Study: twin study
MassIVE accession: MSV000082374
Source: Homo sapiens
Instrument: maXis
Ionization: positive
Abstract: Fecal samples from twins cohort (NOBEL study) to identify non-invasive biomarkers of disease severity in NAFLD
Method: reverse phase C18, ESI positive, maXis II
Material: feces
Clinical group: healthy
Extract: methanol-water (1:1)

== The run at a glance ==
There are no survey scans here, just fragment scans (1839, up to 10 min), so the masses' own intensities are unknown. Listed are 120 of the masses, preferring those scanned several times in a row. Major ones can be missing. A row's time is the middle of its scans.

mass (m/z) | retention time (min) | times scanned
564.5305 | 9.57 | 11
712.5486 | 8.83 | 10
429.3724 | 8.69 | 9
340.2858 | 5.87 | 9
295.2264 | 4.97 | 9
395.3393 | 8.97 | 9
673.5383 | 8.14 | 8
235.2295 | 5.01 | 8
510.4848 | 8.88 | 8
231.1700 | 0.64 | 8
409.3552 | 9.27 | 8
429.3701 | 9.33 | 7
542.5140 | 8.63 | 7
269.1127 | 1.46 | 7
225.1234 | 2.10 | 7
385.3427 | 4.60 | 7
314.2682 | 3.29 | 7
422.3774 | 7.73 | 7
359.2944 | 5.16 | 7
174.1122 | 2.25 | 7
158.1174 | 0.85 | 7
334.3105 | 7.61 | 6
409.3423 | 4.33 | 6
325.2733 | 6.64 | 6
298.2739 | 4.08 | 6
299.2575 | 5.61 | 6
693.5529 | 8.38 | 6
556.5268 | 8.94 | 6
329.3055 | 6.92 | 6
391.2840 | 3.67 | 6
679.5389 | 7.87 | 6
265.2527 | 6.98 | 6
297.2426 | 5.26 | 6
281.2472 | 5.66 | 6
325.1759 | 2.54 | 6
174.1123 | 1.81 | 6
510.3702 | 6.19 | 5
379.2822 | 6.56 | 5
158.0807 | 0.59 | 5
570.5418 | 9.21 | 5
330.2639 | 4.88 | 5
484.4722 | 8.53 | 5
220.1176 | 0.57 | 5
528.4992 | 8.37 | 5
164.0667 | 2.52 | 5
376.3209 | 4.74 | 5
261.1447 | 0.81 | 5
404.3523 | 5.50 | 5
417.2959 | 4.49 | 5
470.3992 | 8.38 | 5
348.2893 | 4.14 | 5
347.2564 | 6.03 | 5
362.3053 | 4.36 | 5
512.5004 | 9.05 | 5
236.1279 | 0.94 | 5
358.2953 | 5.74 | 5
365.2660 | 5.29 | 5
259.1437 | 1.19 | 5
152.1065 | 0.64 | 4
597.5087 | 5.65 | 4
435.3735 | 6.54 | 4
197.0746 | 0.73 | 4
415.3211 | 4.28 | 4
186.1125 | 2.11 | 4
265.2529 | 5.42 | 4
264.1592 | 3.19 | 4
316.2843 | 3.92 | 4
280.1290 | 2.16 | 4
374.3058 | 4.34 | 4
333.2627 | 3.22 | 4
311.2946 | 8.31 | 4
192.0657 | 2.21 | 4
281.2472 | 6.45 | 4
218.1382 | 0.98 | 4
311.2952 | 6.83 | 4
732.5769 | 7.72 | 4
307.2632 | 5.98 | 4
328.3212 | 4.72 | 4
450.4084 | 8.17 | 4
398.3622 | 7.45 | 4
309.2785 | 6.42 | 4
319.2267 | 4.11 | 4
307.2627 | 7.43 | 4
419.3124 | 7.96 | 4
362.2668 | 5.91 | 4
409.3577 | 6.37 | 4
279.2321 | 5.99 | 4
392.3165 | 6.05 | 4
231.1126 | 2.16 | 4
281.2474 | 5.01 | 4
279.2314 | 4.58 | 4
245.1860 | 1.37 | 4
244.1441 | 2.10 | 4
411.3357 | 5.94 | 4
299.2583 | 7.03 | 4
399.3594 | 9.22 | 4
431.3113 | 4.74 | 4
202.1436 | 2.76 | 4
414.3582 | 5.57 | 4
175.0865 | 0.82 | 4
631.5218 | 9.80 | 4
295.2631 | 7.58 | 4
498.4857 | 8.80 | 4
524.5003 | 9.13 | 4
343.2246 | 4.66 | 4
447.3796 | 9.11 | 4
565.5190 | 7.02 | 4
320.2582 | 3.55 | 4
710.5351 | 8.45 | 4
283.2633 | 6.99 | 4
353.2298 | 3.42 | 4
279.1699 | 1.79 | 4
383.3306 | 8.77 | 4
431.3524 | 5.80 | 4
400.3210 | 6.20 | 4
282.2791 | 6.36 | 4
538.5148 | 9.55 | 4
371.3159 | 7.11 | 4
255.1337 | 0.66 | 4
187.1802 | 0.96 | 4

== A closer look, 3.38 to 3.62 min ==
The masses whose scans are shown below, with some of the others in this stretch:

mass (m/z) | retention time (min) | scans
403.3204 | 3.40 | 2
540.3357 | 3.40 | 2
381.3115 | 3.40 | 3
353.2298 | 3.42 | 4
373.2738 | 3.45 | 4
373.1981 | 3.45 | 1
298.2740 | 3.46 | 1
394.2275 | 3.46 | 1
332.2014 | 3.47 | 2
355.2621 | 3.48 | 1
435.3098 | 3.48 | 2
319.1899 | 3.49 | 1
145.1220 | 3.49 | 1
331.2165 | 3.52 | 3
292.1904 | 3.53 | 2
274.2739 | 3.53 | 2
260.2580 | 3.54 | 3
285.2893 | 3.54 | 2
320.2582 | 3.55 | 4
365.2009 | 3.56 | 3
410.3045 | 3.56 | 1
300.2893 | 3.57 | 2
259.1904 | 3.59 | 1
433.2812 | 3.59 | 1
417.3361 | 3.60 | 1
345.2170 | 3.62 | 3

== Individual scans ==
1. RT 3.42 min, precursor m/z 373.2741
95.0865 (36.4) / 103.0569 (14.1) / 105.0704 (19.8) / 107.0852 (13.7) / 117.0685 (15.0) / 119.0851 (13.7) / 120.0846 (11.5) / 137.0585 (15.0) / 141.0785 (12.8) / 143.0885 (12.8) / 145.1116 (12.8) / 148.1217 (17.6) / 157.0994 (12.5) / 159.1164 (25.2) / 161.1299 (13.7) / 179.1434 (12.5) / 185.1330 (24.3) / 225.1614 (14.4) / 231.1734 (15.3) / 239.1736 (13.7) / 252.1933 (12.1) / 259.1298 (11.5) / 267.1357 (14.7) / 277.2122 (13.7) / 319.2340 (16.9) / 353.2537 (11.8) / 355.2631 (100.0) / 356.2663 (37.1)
Ion formula C24H37O3+; adduct and structure open.

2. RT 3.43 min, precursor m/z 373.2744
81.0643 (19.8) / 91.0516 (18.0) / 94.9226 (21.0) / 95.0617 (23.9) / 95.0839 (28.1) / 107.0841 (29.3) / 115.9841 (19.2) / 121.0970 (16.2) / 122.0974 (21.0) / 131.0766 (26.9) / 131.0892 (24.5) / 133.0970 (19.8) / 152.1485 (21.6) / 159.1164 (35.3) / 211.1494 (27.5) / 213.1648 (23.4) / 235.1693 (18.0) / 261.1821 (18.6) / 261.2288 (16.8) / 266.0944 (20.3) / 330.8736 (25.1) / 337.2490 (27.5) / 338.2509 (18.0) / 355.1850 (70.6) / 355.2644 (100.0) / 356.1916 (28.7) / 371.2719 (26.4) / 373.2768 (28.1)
Best ion formula, uncertain: C24H37O3+. Some main peaks are unassigned, so the spectrum may be mixed.

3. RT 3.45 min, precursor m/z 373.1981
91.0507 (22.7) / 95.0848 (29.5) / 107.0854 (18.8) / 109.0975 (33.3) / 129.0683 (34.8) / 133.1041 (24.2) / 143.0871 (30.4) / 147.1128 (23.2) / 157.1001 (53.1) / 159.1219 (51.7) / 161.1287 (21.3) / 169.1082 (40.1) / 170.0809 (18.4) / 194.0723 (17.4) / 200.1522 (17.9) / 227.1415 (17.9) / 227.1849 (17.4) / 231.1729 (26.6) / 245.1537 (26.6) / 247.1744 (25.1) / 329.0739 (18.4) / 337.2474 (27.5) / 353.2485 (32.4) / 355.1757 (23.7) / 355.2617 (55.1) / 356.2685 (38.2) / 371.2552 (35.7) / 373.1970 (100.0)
C20H30NaO5+; most likely C20H30O5 as [M+Na]+. No structure assigned. Some main peaks are unassigned, so the spectrum may be mixed.

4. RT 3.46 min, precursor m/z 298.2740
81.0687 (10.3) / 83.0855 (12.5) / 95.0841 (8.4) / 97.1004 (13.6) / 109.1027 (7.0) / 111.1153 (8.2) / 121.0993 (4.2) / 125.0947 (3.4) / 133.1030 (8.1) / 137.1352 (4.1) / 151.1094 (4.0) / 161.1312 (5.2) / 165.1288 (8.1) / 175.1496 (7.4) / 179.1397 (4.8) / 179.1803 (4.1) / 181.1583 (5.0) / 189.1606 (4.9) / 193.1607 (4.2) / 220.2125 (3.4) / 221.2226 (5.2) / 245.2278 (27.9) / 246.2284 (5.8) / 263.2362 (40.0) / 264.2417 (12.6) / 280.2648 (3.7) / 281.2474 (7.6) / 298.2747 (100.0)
Best ion formula, uncertain: C18H36NO2+. A better scan would help confirm this.

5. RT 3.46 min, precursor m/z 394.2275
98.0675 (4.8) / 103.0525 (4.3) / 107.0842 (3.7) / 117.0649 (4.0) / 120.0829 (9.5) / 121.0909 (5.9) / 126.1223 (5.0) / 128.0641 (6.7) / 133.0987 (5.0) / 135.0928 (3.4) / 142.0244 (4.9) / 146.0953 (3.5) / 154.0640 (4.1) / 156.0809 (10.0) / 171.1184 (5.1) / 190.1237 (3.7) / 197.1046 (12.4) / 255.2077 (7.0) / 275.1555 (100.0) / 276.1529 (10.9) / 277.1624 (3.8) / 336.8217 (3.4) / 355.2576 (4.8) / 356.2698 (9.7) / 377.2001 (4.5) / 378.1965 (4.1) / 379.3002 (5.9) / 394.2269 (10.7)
Best ion formula, uncertain: C27H28N3+. Confidence 0.55.
Peak assignments: 154.0640 = C11H8N+; 156.0809 = C11H10N+; 275.1555 = C19H19N2+; 377.2001 = C27H25N2+ (loss of NH3); 378.1965 = C26H24N3+ (loss of CH4); 394.2269 = precursor
Possible structures for C27H27N3 [M+H]+ (probability): 0.10 CN1N=C2C(=Cc3ccccc3)CN(Cc3ccccc3)CC2C1c1ccccc1; 0.07 CCc1ccc2c(c1)c1c(n2C=Cc2cccnc2)CCN(Cc2ccccc2)C1; 0.05 CCc1ccccc1CN1C=C2CN(Cc3ccccc3)CC=C2c2cccnc21; 0.04 CCc1cccc(CN2C=C3CN(Cc4ccccc4)CC=C3c3cccnc32)c1; 0.03 CCc1ccc(CN2C=C3CN(Cc4ccccc4)CC=C3c3cccnc32)cc1; 0.71 none of these

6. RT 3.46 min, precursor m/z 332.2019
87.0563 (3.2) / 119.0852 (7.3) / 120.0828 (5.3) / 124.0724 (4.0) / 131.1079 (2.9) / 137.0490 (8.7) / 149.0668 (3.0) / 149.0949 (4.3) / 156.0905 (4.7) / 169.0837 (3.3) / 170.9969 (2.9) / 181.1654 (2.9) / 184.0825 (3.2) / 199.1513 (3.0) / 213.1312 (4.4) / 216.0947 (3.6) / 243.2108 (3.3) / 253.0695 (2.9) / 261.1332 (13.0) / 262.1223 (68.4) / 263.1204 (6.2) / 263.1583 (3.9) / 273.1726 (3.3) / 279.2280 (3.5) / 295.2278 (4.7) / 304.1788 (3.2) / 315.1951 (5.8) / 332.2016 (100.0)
[M+H]+ of C23H25NO; best candidate, uncertain: Murrayazoline, Cc1cc2c3ccccc3n3c2c2c1OC1(C)CCC(C2C1)C3(C)C. Confidence 0.68.
Peak assignments: 119.0852 = C9H11+; 149.0949 = C10H13O+; 262.1223 = C18H16NO+ (loss of C5H10); 332.2016 = precursor

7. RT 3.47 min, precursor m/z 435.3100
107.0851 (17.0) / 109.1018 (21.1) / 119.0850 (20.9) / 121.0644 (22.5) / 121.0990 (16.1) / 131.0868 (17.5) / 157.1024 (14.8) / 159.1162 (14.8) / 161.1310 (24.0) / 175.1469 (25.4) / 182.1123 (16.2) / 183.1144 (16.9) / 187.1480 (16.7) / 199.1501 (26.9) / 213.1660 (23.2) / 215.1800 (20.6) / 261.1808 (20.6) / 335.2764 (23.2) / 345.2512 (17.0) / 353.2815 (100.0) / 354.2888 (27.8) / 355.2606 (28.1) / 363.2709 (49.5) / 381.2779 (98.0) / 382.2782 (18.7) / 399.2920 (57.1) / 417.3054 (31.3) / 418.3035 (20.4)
Ion formula C26H43O5+; adduct and structure open.

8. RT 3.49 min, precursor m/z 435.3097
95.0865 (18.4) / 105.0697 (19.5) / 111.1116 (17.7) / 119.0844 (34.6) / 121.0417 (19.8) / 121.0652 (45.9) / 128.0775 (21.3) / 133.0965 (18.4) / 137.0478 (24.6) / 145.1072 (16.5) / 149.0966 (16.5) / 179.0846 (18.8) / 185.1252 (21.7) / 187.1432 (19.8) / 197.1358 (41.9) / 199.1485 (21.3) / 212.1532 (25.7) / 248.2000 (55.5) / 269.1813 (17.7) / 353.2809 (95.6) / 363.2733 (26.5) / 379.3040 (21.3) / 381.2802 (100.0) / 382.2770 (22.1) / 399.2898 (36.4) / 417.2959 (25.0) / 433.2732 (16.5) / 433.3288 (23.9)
Best ion formula, uncertain: C26H43O5+.

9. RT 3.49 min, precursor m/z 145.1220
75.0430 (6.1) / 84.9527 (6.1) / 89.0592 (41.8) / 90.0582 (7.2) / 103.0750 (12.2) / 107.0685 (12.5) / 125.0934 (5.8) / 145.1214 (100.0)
C8H17O2+; most likely C8H16O2 as [M+H]+. No structure assigned. A better scan would help confirm this. Confidence 0.87.
Peak assignments: 75.0430 = C3H7O2+ (loss of C5H10); 103.0750 = C5H11O2+ (loss of C3H6); 145.1214 = precursor
Possible structures for C8H16O2 [M+H]+ (probability): 0.19 octanoate, CCCCCCCC(=O)O; 0.04 6-Methylheptanoic acid, CC(C)CCCCC(=O)O; 0.03 Methyl heptanoate, CCCCCCC(=O)OC; 0.74 none of these

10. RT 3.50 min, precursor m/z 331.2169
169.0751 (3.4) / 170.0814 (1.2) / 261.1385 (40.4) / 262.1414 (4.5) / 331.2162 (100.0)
Best ion formula, uncertain: C23H27N2+. Confidence 0.67.
Peak assignments: 169.0751 = C11H9N2+; 261.1385 = C18H17N2+ (loss of C5H10); 331.2162 = precursor

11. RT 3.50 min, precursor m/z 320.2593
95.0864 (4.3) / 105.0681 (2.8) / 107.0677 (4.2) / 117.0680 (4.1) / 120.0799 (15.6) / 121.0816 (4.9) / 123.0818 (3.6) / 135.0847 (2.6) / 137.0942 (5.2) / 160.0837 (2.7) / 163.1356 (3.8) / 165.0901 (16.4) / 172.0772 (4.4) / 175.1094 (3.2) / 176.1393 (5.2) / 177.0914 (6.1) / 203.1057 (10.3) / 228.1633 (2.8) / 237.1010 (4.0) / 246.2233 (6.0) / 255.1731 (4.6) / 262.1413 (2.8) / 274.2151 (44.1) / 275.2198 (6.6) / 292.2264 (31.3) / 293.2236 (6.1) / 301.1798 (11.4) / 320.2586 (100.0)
C20H34NO2+; most likely C20H33NO2 as [M+H]+. No structure assigned. Confidence 0.76.
Peak assignments: 120.0799 = C8H10N+; 165.0901 = C10H13O2+; 177.0914 = C11H13O2+; 274.2151 = C18H28NO+ (loss of C2H6O); 292.2264 = C18H30NO2+ (loss of C2H4); 320.2586 = precursor
Possible structures for C20H33NO2 [M+H]+ (probability): 0.21 ethyl 4-(undecylamino)benzoate, CCCCCCCCCCCNc1ccc(C(=O)OCC)cc1; 0.79 none of these

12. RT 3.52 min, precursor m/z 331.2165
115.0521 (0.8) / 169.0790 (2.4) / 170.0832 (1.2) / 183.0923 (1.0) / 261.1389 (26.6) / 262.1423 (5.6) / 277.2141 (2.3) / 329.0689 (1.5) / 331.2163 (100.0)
Tentative formulas, best first: C23H27N2+, score 0.53.

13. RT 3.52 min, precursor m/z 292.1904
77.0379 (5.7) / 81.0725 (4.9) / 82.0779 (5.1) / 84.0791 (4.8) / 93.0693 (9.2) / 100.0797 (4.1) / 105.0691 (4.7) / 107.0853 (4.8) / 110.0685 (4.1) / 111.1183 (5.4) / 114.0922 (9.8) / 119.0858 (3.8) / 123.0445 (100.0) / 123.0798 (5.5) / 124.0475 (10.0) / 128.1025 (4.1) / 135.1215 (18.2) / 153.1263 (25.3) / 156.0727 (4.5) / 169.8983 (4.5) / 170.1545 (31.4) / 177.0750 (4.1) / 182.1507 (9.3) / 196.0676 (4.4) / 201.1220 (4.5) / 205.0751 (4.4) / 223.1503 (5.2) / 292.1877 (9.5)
[M+H]+ of C17H25NO3; best candidate, uncertain: N-[(3,4-dihydroxyphenyl)methyl]-8-methylnon-6-enamide, CC(C)C=CCCCCC(=O)NCc1ccc(O)c(O)c1. Confidence 0.57.
Peak assignments: 77.0379 = C6H5+; 93.0693 = C7H9+; 105.0691 = C8H9+; 107.0853 = C8H11+; 123.0445 = C7H7O2+; 123.0798 = C8H11O+; 153.1263 = C10H17O+; 170.1545 = C10H20NO+; 292.1877 = precursor
Possible structures for C17H25NO3 [M+H]+ (probability): 0.57 N-[(3,4-dihydroxyphenyl)methyl]-8-methylnon-6-enamide, CC(C)C=CCCCCC(=O)NCc1ccc(O)c(O)c1; 0.43 none of these

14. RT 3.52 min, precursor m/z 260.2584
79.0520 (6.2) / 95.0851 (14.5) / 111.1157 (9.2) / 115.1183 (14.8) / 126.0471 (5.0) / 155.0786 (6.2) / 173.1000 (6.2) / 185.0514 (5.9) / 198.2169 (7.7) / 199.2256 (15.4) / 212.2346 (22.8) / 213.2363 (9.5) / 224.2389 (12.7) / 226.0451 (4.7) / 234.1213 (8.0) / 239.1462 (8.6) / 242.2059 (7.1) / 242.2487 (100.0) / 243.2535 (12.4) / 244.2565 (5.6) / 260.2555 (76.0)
Tentative formulas, best first: C15H34NO2+, score 0.75. Top candidate: [M+H]+ of C15H33NO2. Assuming C15H34NO2+: peaks explained: 242.2487 C15H32NO+, 111.1157 C8H15+, 95.0851 C7H11+. Losses from the precursor: H2O to 242.2487.

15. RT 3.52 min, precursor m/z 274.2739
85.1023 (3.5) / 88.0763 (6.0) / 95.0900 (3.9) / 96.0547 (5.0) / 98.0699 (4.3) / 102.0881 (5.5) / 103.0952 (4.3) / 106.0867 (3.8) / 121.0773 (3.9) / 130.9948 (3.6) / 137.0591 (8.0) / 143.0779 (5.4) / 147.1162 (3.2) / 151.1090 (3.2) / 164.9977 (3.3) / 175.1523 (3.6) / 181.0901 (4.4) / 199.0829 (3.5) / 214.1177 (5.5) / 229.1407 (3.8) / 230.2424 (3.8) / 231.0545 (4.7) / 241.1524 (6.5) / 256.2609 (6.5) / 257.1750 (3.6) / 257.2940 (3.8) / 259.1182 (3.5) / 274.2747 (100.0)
Ion formula C16H36NO2+; adduct and structure open.

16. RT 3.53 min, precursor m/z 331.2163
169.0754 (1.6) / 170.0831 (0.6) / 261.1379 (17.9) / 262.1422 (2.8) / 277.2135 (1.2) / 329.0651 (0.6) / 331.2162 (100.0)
Best ion formula, uncertain: C23H27N2+. Confidence 0.67.
Peak assignments: 169.0754 = C11H9N2+; 261.1379 = C18H17N2+ (loss of C5H10); 331.2162 = precursor

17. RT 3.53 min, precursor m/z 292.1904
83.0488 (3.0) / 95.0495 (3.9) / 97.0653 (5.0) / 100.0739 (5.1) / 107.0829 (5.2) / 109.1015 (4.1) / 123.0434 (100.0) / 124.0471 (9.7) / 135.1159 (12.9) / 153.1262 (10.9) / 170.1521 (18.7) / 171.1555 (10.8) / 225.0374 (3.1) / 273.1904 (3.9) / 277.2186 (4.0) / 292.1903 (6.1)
Tentative formulas, best first: C17H26NO3+, score 0.74. Top candidate: [M+H]+ of C17H25NO3. Assuming C17H26NO3+: fragments: 153.1262 C10H17O+, 135.1159 C10H15+, 123.0434 C7H7O2+, 109.1015 C8H13+, 97.0653 C6H9O+.

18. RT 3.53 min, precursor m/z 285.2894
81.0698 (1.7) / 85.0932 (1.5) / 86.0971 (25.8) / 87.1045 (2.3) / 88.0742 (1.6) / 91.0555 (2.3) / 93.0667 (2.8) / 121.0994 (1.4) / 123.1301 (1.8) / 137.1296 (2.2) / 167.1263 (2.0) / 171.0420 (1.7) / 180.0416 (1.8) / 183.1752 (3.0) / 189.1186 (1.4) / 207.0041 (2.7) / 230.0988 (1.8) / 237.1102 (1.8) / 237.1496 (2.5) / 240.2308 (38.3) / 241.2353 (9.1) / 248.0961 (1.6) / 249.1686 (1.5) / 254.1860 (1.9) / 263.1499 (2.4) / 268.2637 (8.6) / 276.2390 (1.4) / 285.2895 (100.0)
C17H37N2O+; most likely C17H36N2O as [M+H]+. No structure assigned. Confidence 0.84.
Peak assignments: 81.0698 = C6H9+; 86.0971 = C5H12N+; 183.1752 = C12H23O+; 240.2308 = C15H30NO+ (loss of C2H7N); 268.2637 = C17H34NO+ (loss of NH3); 285.2895 = precursor

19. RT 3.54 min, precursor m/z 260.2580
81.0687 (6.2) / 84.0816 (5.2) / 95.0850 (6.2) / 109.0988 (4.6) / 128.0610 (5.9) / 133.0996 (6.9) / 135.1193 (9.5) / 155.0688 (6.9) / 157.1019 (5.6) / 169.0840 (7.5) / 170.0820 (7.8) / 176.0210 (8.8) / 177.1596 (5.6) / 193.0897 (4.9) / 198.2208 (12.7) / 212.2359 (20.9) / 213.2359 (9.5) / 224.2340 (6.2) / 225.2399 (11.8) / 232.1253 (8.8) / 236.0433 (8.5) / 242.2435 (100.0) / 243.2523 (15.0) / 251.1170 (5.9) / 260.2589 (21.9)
Best ion formula, uncertain: C15H34NO2+. A better scan would help confirm this.

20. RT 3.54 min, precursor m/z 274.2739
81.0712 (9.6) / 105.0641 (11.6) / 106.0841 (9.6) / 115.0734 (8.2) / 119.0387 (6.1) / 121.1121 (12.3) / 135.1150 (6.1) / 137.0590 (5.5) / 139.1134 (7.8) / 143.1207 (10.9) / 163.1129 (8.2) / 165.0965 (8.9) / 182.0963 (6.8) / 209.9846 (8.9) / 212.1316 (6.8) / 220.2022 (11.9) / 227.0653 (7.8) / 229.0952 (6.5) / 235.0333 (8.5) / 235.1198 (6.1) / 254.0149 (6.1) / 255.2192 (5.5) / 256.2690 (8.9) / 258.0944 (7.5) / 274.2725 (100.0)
Best ion formula, uncertain: C16H36NO2+.

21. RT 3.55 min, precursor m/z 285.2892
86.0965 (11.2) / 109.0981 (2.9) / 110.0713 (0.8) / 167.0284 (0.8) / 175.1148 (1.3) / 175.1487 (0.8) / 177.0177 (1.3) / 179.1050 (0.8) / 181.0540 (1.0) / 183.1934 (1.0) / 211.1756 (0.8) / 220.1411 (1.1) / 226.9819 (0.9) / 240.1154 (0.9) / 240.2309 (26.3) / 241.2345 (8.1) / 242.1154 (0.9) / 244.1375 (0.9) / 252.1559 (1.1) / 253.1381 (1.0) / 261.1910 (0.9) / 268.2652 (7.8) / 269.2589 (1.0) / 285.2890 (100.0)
C17H37N2O+; most likely C17H36N2O as [M+H]+. No structure assigned. Confidence 0.98.
Peak assignments: 86.0965 = C5H12N+; 240.2309 = C15H30NO+ (loss of C2H7N); 285.2890 = precursor

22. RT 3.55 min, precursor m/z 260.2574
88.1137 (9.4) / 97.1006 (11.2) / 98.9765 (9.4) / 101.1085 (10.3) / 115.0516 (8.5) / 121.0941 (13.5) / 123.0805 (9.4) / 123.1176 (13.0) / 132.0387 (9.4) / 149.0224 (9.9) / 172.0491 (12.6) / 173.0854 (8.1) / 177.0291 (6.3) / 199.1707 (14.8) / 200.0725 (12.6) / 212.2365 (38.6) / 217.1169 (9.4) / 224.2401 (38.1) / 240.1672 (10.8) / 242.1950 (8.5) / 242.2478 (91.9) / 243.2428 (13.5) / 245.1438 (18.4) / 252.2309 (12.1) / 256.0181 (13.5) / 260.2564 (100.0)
Best ion formula, uncertain: C15H34NO2+.

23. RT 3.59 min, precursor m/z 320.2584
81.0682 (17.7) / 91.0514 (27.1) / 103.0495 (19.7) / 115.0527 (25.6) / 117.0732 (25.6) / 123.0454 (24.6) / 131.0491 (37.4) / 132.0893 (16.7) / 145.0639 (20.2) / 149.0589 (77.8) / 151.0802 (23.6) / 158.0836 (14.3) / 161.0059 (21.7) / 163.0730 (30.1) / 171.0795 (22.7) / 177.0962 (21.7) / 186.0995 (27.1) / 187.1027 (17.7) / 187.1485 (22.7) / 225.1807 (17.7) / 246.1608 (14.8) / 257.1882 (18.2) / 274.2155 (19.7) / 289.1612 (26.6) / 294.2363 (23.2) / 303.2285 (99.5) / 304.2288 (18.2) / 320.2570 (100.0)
Ion formula C20H34NO2+; adduct and structure open.

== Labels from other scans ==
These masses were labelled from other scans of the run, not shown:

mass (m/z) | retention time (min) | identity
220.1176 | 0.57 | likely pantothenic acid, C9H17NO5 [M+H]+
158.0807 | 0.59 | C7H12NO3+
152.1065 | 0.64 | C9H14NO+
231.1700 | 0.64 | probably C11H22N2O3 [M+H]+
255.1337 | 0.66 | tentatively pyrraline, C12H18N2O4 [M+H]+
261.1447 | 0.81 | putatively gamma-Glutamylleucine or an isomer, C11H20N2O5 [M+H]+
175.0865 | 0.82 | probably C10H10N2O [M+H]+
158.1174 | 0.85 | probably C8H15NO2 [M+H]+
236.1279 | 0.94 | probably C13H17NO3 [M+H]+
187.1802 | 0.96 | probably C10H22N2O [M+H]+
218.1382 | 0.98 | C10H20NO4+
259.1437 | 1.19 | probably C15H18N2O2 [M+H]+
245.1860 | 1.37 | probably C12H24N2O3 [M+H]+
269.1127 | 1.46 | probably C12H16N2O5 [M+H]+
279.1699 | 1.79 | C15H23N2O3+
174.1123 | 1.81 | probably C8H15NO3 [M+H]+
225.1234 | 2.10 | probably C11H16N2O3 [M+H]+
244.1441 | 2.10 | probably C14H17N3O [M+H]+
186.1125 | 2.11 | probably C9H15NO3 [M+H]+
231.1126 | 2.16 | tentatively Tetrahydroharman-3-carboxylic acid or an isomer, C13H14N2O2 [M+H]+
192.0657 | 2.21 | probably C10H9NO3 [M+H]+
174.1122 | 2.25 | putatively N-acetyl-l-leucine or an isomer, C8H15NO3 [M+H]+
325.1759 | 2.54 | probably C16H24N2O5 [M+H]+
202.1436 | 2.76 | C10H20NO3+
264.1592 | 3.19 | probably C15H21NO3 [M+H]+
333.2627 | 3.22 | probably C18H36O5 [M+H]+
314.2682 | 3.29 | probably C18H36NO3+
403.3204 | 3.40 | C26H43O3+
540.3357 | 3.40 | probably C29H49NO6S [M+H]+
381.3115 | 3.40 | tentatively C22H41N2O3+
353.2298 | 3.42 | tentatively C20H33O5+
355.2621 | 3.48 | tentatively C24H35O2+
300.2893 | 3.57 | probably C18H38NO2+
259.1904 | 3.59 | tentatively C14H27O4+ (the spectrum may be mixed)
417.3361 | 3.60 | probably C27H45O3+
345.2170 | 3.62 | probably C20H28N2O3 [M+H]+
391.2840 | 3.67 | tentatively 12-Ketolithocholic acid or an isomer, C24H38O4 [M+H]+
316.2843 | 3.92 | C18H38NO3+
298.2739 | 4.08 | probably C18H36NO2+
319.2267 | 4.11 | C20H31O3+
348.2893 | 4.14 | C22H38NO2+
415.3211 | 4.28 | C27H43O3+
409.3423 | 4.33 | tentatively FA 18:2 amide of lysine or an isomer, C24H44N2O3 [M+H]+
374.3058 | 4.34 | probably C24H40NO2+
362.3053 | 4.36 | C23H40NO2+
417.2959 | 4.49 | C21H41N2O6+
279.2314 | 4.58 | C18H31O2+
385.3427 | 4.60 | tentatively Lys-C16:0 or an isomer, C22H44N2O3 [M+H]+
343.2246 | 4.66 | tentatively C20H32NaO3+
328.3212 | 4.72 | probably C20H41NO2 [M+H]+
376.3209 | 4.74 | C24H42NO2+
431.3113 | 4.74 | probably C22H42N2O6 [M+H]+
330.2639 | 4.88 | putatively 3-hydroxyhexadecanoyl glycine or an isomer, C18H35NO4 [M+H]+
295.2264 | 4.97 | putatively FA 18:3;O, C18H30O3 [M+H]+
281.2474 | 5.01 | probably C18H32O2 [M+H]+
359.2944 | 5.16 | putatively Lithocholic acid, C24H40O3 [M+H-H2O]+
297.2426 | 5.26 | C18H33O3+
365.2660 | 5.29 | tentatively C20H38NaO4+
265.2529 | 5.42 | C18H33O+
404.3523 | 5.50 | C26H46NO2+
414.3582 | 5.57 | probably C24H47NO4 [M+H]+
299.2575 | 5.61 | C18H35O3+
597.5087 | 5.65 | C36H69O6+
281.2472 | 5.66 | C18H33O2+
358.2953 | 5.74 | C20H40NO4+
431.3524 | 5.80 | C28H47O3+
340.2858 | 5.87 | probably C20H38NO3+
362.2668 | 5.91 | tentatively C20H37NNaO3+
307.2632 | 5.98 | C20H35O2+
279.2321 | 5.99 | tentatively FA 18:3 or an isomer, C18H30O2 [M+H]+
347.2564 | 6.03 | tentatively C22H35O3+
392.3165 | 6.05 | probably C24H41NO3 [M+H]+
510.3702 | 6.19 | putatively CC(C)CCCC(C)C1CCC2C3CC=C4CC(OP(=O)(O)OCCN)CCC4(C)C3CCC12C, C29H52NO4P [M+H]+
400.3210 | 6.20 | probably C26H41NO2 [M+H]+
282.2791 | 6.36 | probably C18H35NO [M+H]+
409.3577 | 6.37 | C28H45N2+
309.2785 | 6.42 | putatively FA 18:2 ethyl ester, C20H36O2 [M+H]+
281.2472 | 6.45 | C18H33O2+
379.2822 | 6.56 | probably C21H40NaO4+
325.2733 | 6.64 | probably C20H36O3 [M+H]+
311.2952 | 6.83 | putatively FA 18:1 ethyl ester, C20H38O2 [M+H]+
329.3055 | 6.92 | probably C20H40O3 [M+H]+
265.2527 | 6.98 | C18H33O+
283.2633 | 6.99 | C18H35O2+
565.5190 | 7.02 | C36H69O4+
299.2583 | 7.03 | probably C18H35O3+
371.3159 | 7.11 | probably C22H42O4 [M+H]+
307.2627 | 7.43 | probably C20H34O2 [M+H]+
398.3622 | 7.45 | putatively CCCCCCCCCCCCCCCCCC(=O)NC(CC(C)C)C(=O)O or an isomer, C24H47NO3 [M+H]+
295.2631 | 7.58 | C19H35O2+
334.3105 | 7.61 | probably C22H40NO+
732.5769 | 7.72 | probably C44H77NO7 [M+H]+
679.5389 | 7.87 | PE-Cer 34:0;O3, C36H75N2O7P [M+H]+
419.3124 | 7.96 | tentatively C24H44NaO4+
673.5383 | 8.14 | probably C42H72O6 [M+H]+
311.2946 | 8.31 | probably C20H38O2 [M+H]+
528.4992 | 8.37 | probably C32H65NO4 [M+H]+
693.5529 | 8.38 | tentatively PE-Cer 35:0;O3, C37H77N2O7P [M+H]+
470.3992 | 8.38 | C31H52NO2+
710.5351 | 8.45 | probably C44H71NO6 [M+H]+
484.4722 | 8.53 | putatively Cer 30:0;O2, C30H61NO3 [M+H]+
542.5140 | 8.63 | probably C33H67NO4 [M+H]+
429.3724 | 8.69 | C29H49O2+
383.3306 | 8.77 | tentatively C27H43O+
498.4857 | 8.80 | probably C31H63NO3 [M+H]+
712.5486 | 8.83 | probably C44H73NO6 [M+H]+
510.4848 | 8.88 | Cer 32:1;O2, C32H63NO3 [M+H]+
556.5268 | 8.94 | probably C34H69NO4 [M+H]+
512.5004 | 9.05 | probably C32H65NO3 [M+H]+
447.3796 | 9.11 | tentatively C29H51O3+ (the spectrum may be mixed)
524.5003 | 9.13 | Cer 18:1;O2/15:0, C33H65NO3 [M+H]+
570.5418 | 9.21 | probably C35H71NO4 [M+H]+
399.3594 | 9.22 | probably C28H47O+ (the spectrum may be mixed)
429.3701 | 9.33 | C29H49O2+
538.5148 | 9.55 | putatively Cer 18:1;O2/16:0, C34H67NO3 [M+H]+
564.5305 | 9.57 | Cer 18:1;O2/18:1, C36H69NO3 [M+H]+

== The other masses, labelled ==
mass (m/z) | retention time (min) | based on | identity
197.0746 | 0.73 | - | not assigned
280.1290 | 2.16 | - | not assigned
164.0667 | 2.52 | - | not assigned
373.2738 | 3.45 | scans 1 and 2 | probably C24H37O3+
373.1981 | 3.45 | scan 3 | probably C20H30O5 [M+Na]+ (the spectrum may be mixed)
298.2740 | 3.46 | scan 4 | tentatively C18H36NO2+
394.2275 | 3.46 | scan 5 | tentatively C27H28N3+
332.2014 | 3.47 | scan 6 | tentatively Murrayazoline, C23H25NO [M+H]+
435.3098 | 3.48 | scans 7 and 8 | probably C26H43O5+
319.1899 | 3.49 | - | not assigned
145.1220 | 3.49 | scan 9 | probably C8H16O2 [M+H]+
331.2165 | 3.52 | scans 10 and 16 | tentatively C23H27N2+
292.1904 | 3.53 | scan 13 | tentatively N-[(3,4-dihydroxyphenyl)methyl]-8-methylnon-6-enamide, C17H25NO3 [M+H]+
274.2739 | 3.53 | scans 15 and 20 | probably C16H36NO2+
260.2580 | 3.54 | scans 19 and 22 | tentatively C15H34NO2+
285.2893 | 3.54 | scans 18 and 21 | probably C17H36N2O [M+H]+
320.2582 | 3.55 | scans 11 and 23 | probably C20H33NO2 [M+H]+
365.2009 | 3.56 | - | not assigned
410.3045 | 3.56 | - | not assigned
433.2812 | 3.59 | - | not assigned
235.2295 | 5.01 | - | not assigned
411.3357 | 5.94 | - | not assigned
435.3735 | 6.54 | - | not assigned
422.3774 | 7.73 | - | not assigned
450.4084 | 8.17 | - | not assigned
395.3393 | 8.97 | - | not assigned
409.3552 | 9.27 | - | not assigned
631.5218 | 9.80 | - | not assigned